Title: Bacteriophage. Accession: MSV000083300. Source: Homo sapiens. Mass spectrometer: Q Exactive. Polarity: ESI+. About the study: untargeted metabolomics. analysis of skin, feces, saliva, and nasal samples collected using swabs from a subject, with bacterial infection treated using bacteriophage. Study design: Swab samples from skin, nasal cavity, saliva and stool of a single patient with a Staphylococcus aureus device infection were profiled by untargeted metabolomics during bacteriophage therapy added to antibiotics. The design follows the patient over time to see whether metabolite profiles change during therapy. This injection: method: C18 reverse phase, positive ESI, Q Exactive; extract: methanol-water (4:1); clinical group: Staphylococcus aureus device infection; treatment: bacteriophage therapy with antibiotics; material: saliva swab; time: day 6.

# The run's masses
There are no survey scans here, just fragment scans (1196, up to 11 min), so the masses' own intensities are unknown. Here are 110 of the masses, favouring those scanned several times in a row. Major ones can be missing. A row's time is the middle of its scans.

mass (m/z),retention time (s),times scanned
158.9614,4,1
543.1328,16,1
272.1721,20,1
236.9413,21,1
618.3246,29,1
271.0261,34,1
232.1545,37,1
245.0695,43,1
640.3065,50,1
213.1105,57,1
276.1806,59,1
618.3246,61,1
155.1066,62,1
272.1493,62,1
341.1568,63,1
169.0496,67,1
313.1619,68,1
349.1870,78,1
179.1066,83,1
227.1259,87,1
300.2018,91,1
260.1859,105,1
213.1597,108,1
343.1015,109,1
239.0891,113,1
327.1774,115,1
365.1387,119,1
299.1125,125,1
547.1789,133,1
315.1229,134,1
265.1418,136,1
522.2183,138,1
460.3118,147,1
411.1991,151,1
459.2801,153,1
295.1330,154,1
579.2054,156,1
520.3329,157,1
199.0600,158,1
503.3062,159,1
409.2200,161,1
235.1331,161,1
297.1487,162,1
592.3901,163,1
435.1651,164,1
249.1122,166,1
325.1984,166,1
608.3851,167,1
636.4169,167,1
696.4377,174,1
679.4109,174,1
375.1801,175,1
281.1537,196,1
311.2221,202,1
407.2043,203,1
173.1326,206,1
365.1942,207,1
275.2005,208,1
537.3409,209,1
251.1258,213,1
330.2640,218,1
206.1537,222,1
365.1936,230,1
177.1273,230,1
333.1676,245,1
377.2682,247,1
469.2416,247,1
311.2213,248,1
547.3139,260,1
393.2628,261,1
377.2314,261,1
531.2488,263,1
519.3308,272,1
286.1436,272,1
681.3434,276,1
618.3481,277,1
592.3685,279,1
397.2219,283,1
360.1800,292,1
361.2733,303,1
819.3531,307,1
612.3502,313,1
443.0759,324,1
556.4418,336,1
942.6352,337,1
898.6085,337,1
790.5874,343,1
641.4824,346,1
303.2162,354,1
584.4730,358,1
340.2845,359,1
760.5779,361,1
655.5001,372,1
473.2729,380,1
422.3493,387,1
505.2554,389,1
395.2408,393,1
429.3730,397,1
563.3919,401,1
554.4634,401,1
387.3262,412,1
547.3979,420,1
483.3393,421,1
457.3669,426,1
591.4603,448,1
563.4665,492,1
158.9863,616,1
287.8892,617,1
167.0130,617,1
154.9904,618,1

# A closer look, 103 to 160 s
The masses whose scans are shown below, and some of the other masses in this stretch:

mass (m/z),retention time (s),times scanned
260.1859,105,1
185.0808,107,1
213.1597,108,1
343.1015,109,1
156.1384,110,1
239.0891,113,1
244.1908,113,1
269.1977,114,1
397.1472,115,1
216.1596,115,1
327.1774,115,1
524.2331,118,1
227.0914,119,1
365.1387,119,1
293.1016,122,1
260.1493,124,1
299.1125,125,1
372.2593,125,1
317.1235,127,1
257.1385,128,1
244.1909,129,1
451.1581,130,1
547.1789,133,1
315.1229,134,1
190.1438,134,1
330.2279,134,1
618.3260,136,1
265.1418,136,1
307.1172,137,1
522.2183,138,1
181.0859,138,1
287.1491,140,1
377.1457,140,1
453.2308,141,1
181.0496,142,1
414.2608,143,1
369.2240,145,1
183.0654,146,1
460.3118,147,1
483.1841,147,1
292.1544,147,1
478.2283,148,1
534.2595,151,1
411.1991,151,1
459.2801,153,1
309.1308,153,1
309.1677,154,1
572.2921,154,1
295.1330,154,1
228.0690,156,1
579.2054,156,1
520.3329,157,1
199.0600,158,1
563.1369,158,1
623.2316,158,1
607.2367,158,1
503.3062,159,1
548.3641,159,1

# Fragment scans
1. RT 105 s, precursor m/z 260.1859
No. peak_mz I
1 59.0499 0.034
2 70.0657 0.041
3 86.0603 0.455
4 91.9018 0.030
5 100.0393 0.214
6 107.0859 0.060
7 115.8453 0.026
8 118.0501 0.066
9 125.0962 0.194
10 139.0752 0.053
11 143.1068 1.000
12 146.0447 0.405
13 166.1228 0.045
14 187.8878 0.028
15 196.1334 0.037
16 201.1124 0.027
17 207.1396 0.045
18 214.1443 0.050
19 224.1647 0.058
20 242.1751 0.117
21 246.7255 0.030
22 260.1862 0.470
Ion formula C13H26NO4+; adduct and structure open. (p = 0.94).
Peak formulas, by exact mass: m/z 70.0657 C4H8N+ | m/z 86.0603 C4H8NO+ | m/z 100.0393 C4H6NO2+ | m/z 107.0859 C8H11+ | m/z 118.0501 C4H8NO3+ | m/z 125.0962 C8H13O+ | m/z 139.0752 C8H11O2+ | m/z 143.1068 C8H15O2+ | m/z 146.0447 C5H8NO4+ | m/z 166.1228 C10H16NO+ | m/z 214.1443 C11H20NO3+ loss of C2H6O | m/z 224.1647 C13H22NO2+ loss of 2 H2O | m/z 242.1751 C13H24NO3+ loss of H2O | m/z 260.1862 precursor

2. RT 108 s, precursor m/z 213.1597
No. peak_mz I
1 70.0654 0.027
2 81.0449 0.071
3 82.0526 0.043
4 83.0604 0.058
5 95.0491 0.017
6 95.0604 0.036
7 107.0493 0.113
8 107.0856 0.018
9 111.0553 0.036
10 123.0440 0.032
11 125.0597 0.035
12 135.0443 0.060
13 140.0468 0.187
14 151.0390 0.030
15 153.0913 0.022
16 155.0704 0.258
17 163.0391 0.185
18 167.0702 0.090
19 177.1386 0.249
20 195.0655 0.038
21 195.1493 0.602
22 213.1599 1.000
Likely formula C11H20N2O2 ([M+H]+, ion C11H21N2O2+). (p = 0.97).
Peak formulas, by exact mass: m/z 70.0654 C4H8N+ | m/z 81.0449 C4H5N2+ | m/z 83.0604 C4H7N2+ | m/z 95.0604 C5H7N2+ | m/z 107.0493 C7H7O+ | m/z 111.0553 C5H7N2O+ | m/z 125.0597 C7H9O2+ loss of C4H12N2 | m/z 177.1386 C11H17N2+ loss of 2 H2O | m/z 195.1493 C11H19N2O+ loss of H2O | m/z 213.1599 precursor

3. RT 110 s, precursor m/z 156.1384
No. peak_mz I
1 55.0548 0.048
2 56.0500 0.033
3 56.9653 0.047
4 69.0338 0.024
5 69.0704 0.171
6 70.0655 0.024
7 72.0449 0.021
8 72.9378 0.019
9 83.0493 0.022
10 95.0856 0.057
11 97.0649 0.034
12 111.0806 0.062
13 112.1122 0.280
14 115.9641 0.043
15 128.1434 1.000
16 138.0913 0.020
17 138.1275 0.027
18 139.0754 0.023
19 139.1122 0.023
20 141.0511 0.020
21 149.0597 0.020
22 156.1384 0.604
Ion formula C9H18NO+; adduct and structure open. (p = 0.98).
Peak formulas, by exact mass: m/z 55.0548 C4H7+ | m/z 69.0704 C5H9+ loss of C4H9NO | m/z 95.0856 C7H11+ loss of C2H7NO | m/z 111.0806 C7H11O+ loss of C2H7N | m/z 112.1122 C7H14N+ loss of C2H4O | m/z 128.1434 C8H18N+ loss of CO | m/z 156.1384 precursor

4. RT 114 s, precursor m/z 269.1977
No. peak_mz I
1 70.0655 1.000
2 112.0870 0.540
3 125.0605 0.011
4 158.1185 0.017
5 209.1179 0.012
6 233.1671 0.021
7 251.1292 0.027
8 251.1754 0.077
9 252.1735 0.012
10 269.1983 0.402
Fragments with one fitting formula: 112.0870 C5H10N3+, 70.0655 C4H8N+. Formula candidates: C13H25N4O2+, score 0.30. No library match.

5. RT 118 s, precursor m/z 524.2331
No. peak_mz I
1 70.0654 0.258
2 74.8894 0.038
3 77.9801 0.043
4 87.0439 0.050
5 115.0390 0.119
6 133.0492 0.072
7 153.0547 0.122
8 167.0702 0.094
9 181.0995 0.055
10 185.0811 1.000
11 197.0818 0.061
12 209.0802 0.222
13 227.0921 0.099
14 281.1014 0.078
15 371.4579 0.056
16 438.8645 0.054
Ion formula C22H38NO13+; adduct and structure open. (p = 0.99).
Peak formulas, by exact mass: m/z 87.0439 C4H7O2+ | m/z 115.0390 C5H7O3+ | m/z 133.0492 C5H9O4+ | m/z 153.0547 C8H9O3+ | m/z 167.0702 C9H11O3+ | m/z 185.0811 C9H13O4+ | m/z 197.0818 C10H13O4+ | m/z 209.0802 C11H13O4+ | m/z 227.0921 C11H15O5+ | m/z 281.1014 C14H17O6+

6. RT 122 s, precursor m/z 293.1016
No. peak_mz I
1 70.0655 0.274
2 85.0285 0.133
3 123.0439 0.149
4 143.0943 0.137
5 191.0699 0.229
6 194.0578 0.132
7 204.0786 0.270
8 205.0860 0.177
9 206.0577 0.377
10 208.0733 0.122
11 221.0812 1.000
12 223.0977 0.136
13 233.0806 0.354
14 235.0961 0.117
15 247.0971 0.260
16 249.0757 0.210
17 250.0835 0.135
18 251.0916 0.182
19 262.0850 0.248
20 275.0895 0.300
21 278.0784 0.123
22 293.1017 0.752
Formula only (level 4): C15H16O6, [M+H]+.
Peak formulas, by exact mass: m/z 85.0285 C4H5O2+ | m/z 123.0439 C7H7O2+ | m/z 191.0699 C11H11O3+ | m/z 194.0578 C10H10O4+• | m/z 204.0786 C12H12O3+• | m/z 205.0860 C12H13O3+ loss of C3H4O3 | m/z 206.0577 C11H10O4+• | m/z 208.0733 C11H12O4+• | m/z 221.0812 C12H13O4+ loss of C3H4O2 | m/z 233.0806 C13H13O4+ loss of C2H4O2 | m/z 235.0961 C13H15O4+ loss of C2H2O2 | m/z 247.0971 C14H15O4+ loss of CH2O2 | m/z 249.0757 C13H13O5+ loss of C2H4O | m/z 250.0835 C13H14O5+• | m/z 251.0916 C13H15O5+ loss of C2H2O | m/z 278.0784 C14H14O6+• | m/z 293.1017 precursor

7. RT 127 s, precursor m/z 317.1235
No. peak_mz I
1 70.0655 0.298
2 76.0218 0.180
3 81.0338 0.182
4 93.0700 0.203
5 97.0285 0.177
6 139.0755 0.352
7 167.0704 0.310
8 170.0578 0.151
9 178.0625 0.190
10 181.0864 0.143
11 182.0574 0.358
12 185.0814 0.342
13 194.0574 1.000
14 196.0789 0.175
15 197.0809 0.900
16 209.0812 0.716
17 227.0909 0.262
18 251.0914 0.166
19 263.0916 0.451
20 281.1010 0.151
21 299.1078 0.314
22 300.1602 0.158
Losses from the precursor: 3 H2O to 263.0916, C5H8O4 to 185.0814. Fragments with one fitting formula: 97.0285 C5H5O2+, 93.0700 C7H9+, 81.0338 C5H5O+, 70.0655 C4H8N+. No formula scored well. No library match.

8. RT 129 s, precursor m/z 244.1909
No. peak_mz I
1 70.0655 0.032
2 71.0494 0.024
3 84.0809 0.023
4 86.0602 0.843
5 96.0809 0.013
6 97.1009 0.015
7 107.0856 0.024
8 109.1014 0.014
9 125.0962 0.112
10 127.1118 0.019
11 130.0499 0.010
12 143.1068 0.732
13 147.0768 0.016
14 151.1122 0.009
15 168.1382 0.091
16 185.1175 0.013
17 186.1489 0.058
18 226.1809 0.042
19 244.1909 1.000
Likely formula C13H25NO3 ([M+H]+, ion C13H26NO3+). (p = 0.85).
Peak formulas, by exact mass: m/z 86.0602 C4H8NO+ | m/z 125.0962 C8H13O+ | m/z 143.1068 C8H15O2+ | m/z 168.1382 C10H18NO+ loss of C3H8O2 | m/z 186.1489 C10H20NO2+ loss of C3H6O | m/z 226.1809 C13H24NO2+ loss of H2O | m/z 244.1909 precursor

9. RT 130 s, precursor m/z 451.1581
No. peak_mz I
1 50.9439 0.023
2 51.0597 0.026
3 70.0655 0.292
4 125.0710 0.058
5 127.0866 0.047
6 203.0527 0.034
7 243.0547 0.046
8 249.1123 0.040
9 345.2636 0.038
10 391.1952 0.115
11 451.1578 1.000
Fragments with one fitting formula: 127.0866 C6H11N2O+, 125.0710 C6H9N2O+, 70.0655 C4H8N+. No formula scored well. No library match.

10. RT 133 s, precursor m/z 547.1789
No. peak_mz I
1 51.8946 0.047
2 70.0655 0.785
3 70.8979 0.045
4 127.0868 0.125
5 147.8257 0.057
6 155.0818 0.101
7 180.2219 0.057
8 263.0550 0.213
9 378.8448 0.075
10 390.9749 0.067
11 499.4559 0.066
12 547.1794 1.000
Fragments with one fitting formula: 155.0818 C7H11N2O2+, 127.0868 C6H11N2O+, 70.0655 C4H8N+. Formula candidates: C22H31N2O14+, score 0.09. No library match.

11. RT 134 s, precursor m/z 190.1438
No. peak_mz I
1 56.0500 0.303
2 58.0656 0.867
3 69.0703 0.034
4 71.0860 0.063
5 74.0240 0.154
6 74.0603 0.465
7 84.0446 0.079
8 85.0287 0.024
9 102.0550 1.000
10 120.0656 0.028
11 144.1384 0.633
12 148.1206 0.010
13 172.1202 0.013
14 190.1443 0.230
Likely formula C9H19NO3 ([M+H]+, ion C9H20NO3+). (p = 0.98). Class: Carboxylic acids and derivatives.
Candidates for C9H19NO3 [M+H]+, with the chance of each: 2-amino-4-(3-methylbutoxy)butanoic acid, CC(C)CCOCCC(N)C(=O)O 21% | 2-amino-4-pentoxybutanoic acid, CCCCCOCCC(N)C(=O)O 3% | none of these 76%
Peak formulas, by exact mass: m/z 56.0500 C3H6N+ | m/z 58.0656 C3H8N+ | m/z 71.0860 C5H11+ | m/z 74.0240 C2H4NO2+ | m/z 74.0603 C3H8NO+ | m/z 84.0446 C4H6NO+ | m/z 102.0550 C4H8NO2+ loss of C5H12O | m/z 144.1384 C8H18NO+ loss of CH2O2 | m/z 190.1443 precursor

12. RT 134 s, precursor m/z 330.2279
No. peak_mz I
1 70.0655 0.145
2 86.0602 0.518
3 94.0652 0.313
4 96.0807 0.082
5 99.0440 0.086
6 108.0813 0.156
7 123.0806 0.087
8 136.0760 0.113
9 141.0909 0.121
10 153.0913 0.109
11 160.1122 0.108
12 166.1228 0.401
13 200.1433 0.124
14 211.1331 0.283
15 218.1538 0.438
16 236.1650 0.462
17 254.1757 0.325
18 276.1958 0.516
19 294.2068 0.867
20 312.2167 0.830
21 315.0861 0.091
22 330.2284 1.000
Ion formula C17H32NO5+; adduct and structure open. (p = 0.98).
Peak formulas, by exact mass: m/z 70.0655 C4H8N+ | m/z 86.0602 C4H8NO+ | m/z 94.0652 C6H8N+ | m/z 96.0807 C6H10N+ | m/z 99.0440 C5H7O2+ | m/z 108.0813 C7H10N+ | m/z 123.0806 C8H11O+ | m/z 136.0760 C8H10NO+ | m/z 141.0909 C8H13O2+ | m/z 153.0913 C9H13O2+ | m/z 160.1122 C11H14N+ | m/z 166.1228 C10H16NO+ | m/z 200.1433 C14H18N+ | m/z 211.1331 C12H19O3+ | m/z 218.1538 C14H20NO+ | m/z 236.1650 C14H22NO2+ | m/z 254.1757 C14H24NO3+ loss of C3H8O2 | m/z 276.1958 C17H26NO2+ loss of 3 H2O | m/z 294.2068 C17H28NO3+ loss of 2 H2O | m/z 312.2167 C17H30NO4+ loss of H2O | m/z 330.2284 precursor

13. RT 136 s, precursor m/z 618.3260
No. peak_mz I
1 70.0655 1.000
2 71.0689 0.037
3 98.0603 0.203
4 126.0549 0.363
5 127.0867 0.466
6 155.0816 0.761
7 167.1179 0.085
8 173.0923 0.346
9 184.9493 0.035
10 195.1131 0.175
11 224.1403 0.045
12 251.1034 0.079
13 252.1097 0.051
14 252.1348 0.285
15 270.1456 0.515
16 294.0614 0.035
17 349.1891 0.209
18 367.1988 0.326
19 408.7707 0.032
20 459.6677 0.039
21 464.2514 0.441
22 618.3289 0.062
Likely formula C29H43N7O8 ([M+H]+, ion C29H44N7O8+). (p = 0.98).
Candidates for C29H43N7O8 [M+H]+, with the chance of each: NCC(=O)N1CCCC1C(=O)N1CCCC1C(=O)N1CCCC1C(=O)N1CCCC1C(=O)N1CCCC1C(=O)NCC(=O)O (in silico) 20% | none of these 80%
Peak formulas, by exact mass: m/z 70.0655 C4H8N+ | m/z 98.0603 C5H8NO+ | m/z 126.0549 C6H8NO2+ | m/z 127.0867 C6H11N2O+ | m/z 155.0816 C7H11N2O2+ | m/z 167.1179 C9H15N2O+ | m/z 173.0923 C7H13N2O3+ | m/z 195.1131 C10H15N2O2+ | m/z 224.1403 C11H18N3O2+ | m/z 252.1097 C10H14N5O3+ | m/z 252.1348 C12H18N3O3+ | m/z 367.1988 C17H27N4O5+ | m/z 464.2514 C22H34N5O6+ | m/z 618.3289 precursor

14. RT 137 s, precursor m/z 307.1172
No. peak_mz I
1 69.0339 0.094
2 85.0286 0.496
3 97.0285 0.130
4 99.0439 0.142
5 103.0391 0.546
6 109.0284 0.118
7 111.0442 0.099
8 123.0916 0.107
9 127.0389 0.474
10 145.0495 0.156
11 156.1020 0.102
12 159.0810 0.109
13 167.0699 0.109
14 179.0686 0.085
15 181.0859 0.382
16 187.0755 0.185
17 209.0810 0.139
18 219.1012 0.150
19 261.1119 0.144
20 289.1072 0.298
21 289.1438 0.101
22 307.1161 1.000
Level 4: C16H19O6+.
Peak formulas, by exact mass: m/z 69.0339 C4H5O+ | m/z 85.0286 C4H5O2+ | m/z 97.0285 C5H5O2+ | m/z 99.0439 C5H7O2+ | m/z 103.0391 C4H7O3+ | m/z 109.0284 C6H5O2+ | m/z 111.0442 C6H7O2+ | m/z 127.0389 C6H7O3+ | m/z 145.0495 C6H9O4+ | m/z 159.0810 C11H11O+ | m/z 167.0699 C9H11O3+ | m/z 181.0859 C10H13O3+ | m/z 187.0755 C12H11O2+ | m/z 209.0810 C11H13O4+ loss of C5H6O2 | m/z 219.1012 C13H15O3+ loss of C3H4O3 | m/z 261.1119 C15H17O4+ loss of CH2O2 | m/z 289.1072 C16H17O5+ loss of H2O | m/z 307.1161 precursor

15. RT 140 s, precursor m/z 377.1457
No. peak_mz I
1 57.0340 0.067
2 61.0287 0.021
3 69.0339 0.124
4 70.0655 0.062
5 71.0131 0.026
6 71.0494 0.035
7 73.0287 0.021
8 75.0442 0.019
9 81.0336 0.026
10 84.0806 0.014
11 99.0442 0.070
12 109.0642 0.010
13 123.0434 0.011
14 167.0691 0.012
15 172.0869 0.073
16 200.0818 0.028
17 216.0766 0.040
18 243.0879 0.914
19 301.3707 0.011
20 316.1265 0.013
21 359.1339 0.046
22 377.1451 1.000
Level 2: Riboflavin | C17H20N4O6 | [M+H]+ | Cc1cc2nc3c(O)nc(=O)nc-3n(CC(O)C(O)C(O)CO)c2cc1C.
Peak formulas, by exact mass: m/z 57.0340 C3H5O+ | m/z 61.0287 C2H5O2+ | m/z 69.0339 C4H5O+ | m/z 71.0131 C3H3O2+ | m/z 71.0494 C4H7O+ | m/z 73.0287 C3H5O2+ | m/z 75.0442 C3H7O2+ | m/z 81.0336 C5H5O+ | m/z 99.0442 C5H7O2+ | m/z 172.0869 C10H10N3+ | m/z 200.0818 C11H10N3O+ | m/z 216.0766 C11H10N3O2+ | m/z 243.0879 C12H11N4O2+ (piece *n1c2nc(=O)nc(O)c-2nc2cc(C)c(C)cc21) | m/z 359.1339 C17H19N4O5+ loss of H2O | m/z 377.1451 precursor

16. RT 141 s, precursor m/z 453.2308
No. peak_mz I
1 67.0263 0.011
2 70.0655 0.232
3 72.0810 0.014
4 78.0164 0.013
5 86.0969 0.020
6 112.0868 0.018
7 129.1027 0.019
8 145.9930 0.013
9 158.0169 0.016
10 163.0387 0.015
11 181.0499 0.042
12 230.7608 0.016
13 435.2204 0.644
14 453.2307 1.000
Losses from the precursor: H2O to 435.2204. Fragments with one fitting formula: 70.0655 C4H8N+. No formula scored well. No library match.

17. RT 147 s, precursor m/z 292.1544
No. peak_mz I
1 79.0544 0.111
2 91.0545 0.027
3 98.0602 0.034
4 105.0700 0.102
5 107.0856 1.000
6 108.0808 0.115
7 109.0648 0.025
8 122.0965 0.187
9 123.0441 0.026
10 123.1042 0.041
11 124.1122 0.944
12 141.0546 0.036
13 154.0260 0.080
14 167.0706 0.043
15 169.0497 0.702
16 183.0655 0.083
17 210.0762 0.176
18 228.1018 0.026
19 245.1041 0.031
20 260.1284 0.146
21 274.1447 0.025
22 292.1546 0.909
Ion formula C16H22NO4+; adduct and structure open. (p = 0.99).
Peak formulas, by exact mass: m/z 79.0544 C6H7+ | m/z 105.0700 C8H9+ | m/z 107.0856 C8H11+ | m/z 108.0808 C7H10N+ | m/z 122.0965 C8H12N+ | m/z 124.1122 C8H14N+ | m/z 167.0706 C9H11O3+ | m/z 169.0497 C8H9O4+ | m/z 183.0655 C9H11O4+ | m/z 210.0762 C10H12NO4+ loss of C6H10 | m/z 260.1284 C15H18NO3+ loss of CH4O | m/z 292.1546 precursor

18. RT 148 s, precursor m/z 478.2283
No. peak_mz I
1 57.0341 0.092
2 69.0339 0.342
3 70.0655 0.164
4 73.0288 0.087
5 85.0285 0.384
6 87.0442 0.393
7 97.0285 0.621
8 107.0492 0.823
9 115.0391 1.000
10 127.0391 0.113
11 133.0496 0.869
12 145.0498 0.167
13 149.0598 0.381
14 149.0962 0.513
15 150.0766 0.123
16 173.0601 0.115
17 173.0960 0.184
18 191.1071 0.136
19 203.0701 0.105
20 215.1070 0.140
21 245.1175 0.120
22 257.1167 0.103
[M+NH4]+ of C21H32O11; a weak lead is CC(CCc1ccc(O)cc1)OC1OC(COC2OCC(O)(CO)C2O)C(O)C(O)C1O or something close to it. (p = 0.62).
Peak formulas, by exact mass: m/z 57.0341 C3H5O+ | m/z 69.0339 C4H5O+ | m/z 73.0288 C3H5O2+ | m/z 85.0285 C4H5O2+ | m/z 87.0442 C4H7O2+ | m/z 97.0285 C5H5O2+ | m/z 107.0492 C7H7O+ | m/z 115.0391 C5H7O3+ | m/z 127.0391 C6H7O3+ | m/z 133.0496 C5H9O4+ | m/z 145.0498 C6H9O4+ | m/z 149.0598 C9H9O2+ | m/z 149.0962 C10H13O+ | m/z 150.0766 C5H12NO4+ | m/z 173.0601 C11H9O2+ | m/z 173.0960 C12H13O+ | m/z 191.1071 C12H15O2+ | m/z 203.0701 C12H11O3+ | m/z 215.1070 C14H15O2+ | m/z 245.1175 C15H17O3+ | m/z 257.1167 C16H17O3+

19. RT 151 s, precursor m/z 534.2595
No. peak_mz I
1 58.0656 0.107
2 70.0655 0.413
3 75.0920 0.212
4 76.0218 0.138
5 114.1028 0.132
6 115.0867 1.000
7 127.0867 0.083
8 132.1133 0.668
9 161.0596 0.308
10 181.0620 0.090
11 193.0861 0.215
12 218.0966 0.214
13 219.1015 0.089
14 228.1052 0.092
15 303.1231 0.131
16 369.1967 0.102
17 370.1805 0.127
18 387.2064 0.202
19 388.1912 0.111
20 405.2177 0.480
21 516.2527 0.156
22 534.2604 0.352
Losses from the precursor: C5H7NO3 to 405.2177. Formula candidates: C30H36N3O6+, score 0.69; C22H40N5O8S+, score 0.25. Top candidate: [M+H]+ of C30H35N3O6. Under C30H36N3O6+: assigned ions: 405.2177 C25H29N2O3+, 388.1912 C25H26NO3+, 387.2064 C25H27N2O2+, 370.1805 C25H24NO2+, 369.1967 C25H25N2O+, 303.1231 C17H19O5+, 218.0966 C16H12N+, 193.0861 C11H13O3+, 161.0596 C10H9O2+, 132.1133 C5H14N3O+, 127.0867 C6H11N2O+, 115.0867 C5H11N2O+, 114.1028 C5H12N3+, 75.0920 C3H11N2+, 70.0655 C4H8N+, 58.0656 C3H8N+. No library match.

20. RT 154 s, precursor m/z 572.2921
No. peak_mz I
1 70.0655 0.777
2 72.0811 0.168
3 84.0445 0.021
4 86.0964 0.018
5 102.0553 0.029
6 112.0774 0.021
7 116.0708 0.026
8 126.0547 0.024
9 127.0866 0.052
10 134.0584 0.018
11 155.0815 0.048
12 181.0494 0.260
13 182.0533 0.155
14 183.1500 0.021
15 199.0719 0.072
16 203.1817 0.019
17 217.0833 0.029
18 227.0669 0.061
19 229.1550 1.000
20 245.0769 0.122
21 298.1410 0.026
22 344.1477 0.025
Ion formula C25H42N5O10+; adduct and structure open. (p = 0.99). Class: Carboxylic acids and derivatives.
Peak formulas, by exact mass: m/z 70.0655 C4H8N+ | m/z 72.0811 C4H10N+ | m/z 127.0866 C6H11N2O+ | m/z 155.0815 C7H11N2O2+ | m/z 181.0494 C9H9O4+ | m/z 199.0719 C8H11N2O4+ | m/z 227.0669 C9H11N2O5+ | m/z 229.1550 C11H21N2O3+ | m/z 245.0769 C9H13N2O6+

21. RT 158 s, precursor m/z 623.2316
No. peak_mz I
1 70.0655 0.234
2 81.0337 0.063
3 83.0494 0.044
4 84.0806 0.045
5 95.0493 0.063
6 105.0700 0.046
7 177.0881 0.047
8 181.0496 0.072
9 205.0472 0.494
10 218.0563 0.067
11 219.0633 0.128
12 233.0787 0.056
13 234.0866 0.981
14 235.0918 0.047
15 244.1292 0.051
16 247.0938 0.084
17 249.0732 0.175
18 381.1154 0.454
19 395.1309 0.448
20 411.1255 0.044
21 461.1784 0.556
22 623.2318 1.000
Losses from the precursor: C6H10O5 to 461.1784. Fragments with one fitting formula: 95.0493 C6H7O+, 81.0337 C5H5O+, 70.0655 C4H8N+. No formula scored well. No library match.

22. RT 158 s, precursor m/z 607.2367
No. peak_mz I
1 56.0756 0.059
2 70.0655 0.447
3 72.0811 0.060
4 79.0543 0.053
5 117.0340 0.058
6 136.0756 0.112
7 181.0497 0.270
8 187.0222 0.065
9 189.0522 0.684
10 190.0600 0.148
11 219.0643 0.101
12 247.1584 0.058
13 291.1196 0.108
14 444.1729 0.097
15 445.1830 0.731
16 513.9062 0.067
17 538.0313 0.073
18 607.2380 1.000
Losses from the precursor: C6H10O5 to 445.1830. Fragments with one fitting formula: 136.0756 C8H10NO+, 79.0543 C6H7+, 72.0811 C4H10N+, 70.0655 C4H8N+. No formula scored well. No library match.

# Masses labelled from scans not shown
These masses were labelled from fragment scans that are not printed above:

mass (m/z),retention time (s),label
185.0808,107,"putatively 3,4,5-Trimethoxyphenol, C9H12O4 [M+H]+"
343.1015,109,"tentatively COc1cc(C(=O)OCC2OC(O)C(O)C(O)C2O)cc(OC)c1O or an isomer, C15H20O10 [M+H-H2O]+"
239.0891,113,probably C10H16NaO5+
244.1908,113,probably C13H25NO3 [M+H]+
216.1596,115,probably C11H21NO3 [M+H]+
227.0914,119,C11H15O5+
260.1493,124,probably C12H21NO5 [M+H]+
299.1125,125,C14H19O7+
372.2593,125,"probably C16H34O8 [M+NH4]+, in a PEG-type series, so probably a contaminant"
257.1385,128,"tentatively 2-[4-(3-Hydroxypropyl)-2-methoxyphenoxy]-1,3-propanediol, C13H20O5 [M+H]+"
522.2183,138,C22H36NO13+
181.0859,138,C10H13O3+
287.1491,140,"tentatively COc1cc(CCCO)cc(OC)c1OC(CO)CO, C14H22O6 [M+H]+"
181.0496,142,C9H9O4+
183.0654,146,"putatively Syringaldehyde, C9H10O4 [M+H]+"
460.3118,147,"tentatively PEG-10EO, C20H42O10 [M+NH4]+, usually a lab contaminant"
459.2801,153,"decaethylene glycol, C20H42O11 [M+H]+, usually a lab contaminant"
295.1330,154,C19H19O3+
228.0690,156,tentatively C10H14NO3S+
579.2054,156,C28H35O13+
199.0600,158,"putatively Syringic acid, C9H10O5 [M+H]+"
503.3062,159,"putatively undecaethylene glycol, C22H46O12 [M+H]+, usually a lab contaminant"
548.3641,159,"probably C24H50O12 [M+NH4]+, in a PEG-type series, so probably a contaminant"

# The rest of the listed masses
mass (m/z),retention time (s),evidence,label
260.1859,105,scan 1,C13H26NO4+
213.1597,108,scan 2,probably C11H20N2O2 [M+H]+
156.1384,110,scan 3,C9H18NO+
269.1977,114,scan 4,unlabelled
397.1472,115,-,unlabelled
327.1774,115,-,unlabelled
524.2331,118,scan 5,C22H38NO13+
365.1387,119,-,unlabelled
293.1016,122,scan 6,probably C15H16O6 [M+H]+
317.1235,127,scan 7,unlabelled
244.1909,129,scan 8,probably C13H25NO3 [M+H]+
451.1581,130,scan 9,unlabelled
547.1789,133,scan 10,unlabelled
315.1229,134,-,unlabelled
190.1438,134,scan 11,probably C9H19NO3 [M+H]+
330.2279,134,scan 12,C17H32NO5+
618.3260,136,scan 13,probably C29H43N7O8 [M+H]+
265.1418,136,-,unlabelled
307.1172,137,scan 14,C16H19O6+
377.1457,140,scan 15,"putatively Riboflavin, C17H20N4O6 [M+H]+"
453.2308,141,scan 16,unlabelled
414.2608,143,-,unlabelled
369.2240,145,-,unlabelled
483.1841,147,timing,probably [M+Na]+ of the molecule that gives 478.2283 (C21H32O11)
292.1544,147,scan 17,C16H22NO4+
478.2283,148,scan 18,"tentatively CC(CCc1ccc(O)cc1)OC1OC(COC2OCC(O)(CO)C2O)C(O)C(O)C1O or an isomer, C21H32O11 [M+NH4]+"
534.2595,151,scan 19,unlabelled
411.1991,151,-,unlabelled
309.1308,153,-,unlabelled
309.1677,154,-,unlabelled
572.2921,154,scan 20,C25H42N5O10+
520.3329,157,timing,"probably [M+NH4]+ of the molecule that gives 503.3062 (putatively undecaethylene glycol), usually a lab contaminant"
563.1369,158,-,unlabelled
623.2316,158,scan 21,unlabelled
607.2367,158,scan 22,unlabelled

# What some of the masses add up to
- At 148 s, 2 masses probably come from one molecule, tentatively CC(CCc1ccc(O)cc1)OC1OC(COC2OCC(O)(CO)C2O)C(O)C(O)C1O or an isomer (C21H32O11): 478.2283 [M+NH4]+ and 483.1841 [M+Na]+.
- At 159 s, 2 masses probably come from one molecule, putatively undecaethylene glycol (C22H46O12), usually a lab contaminant: 503.3062 [M+H]+ and 520.3329 [M+NH4]+.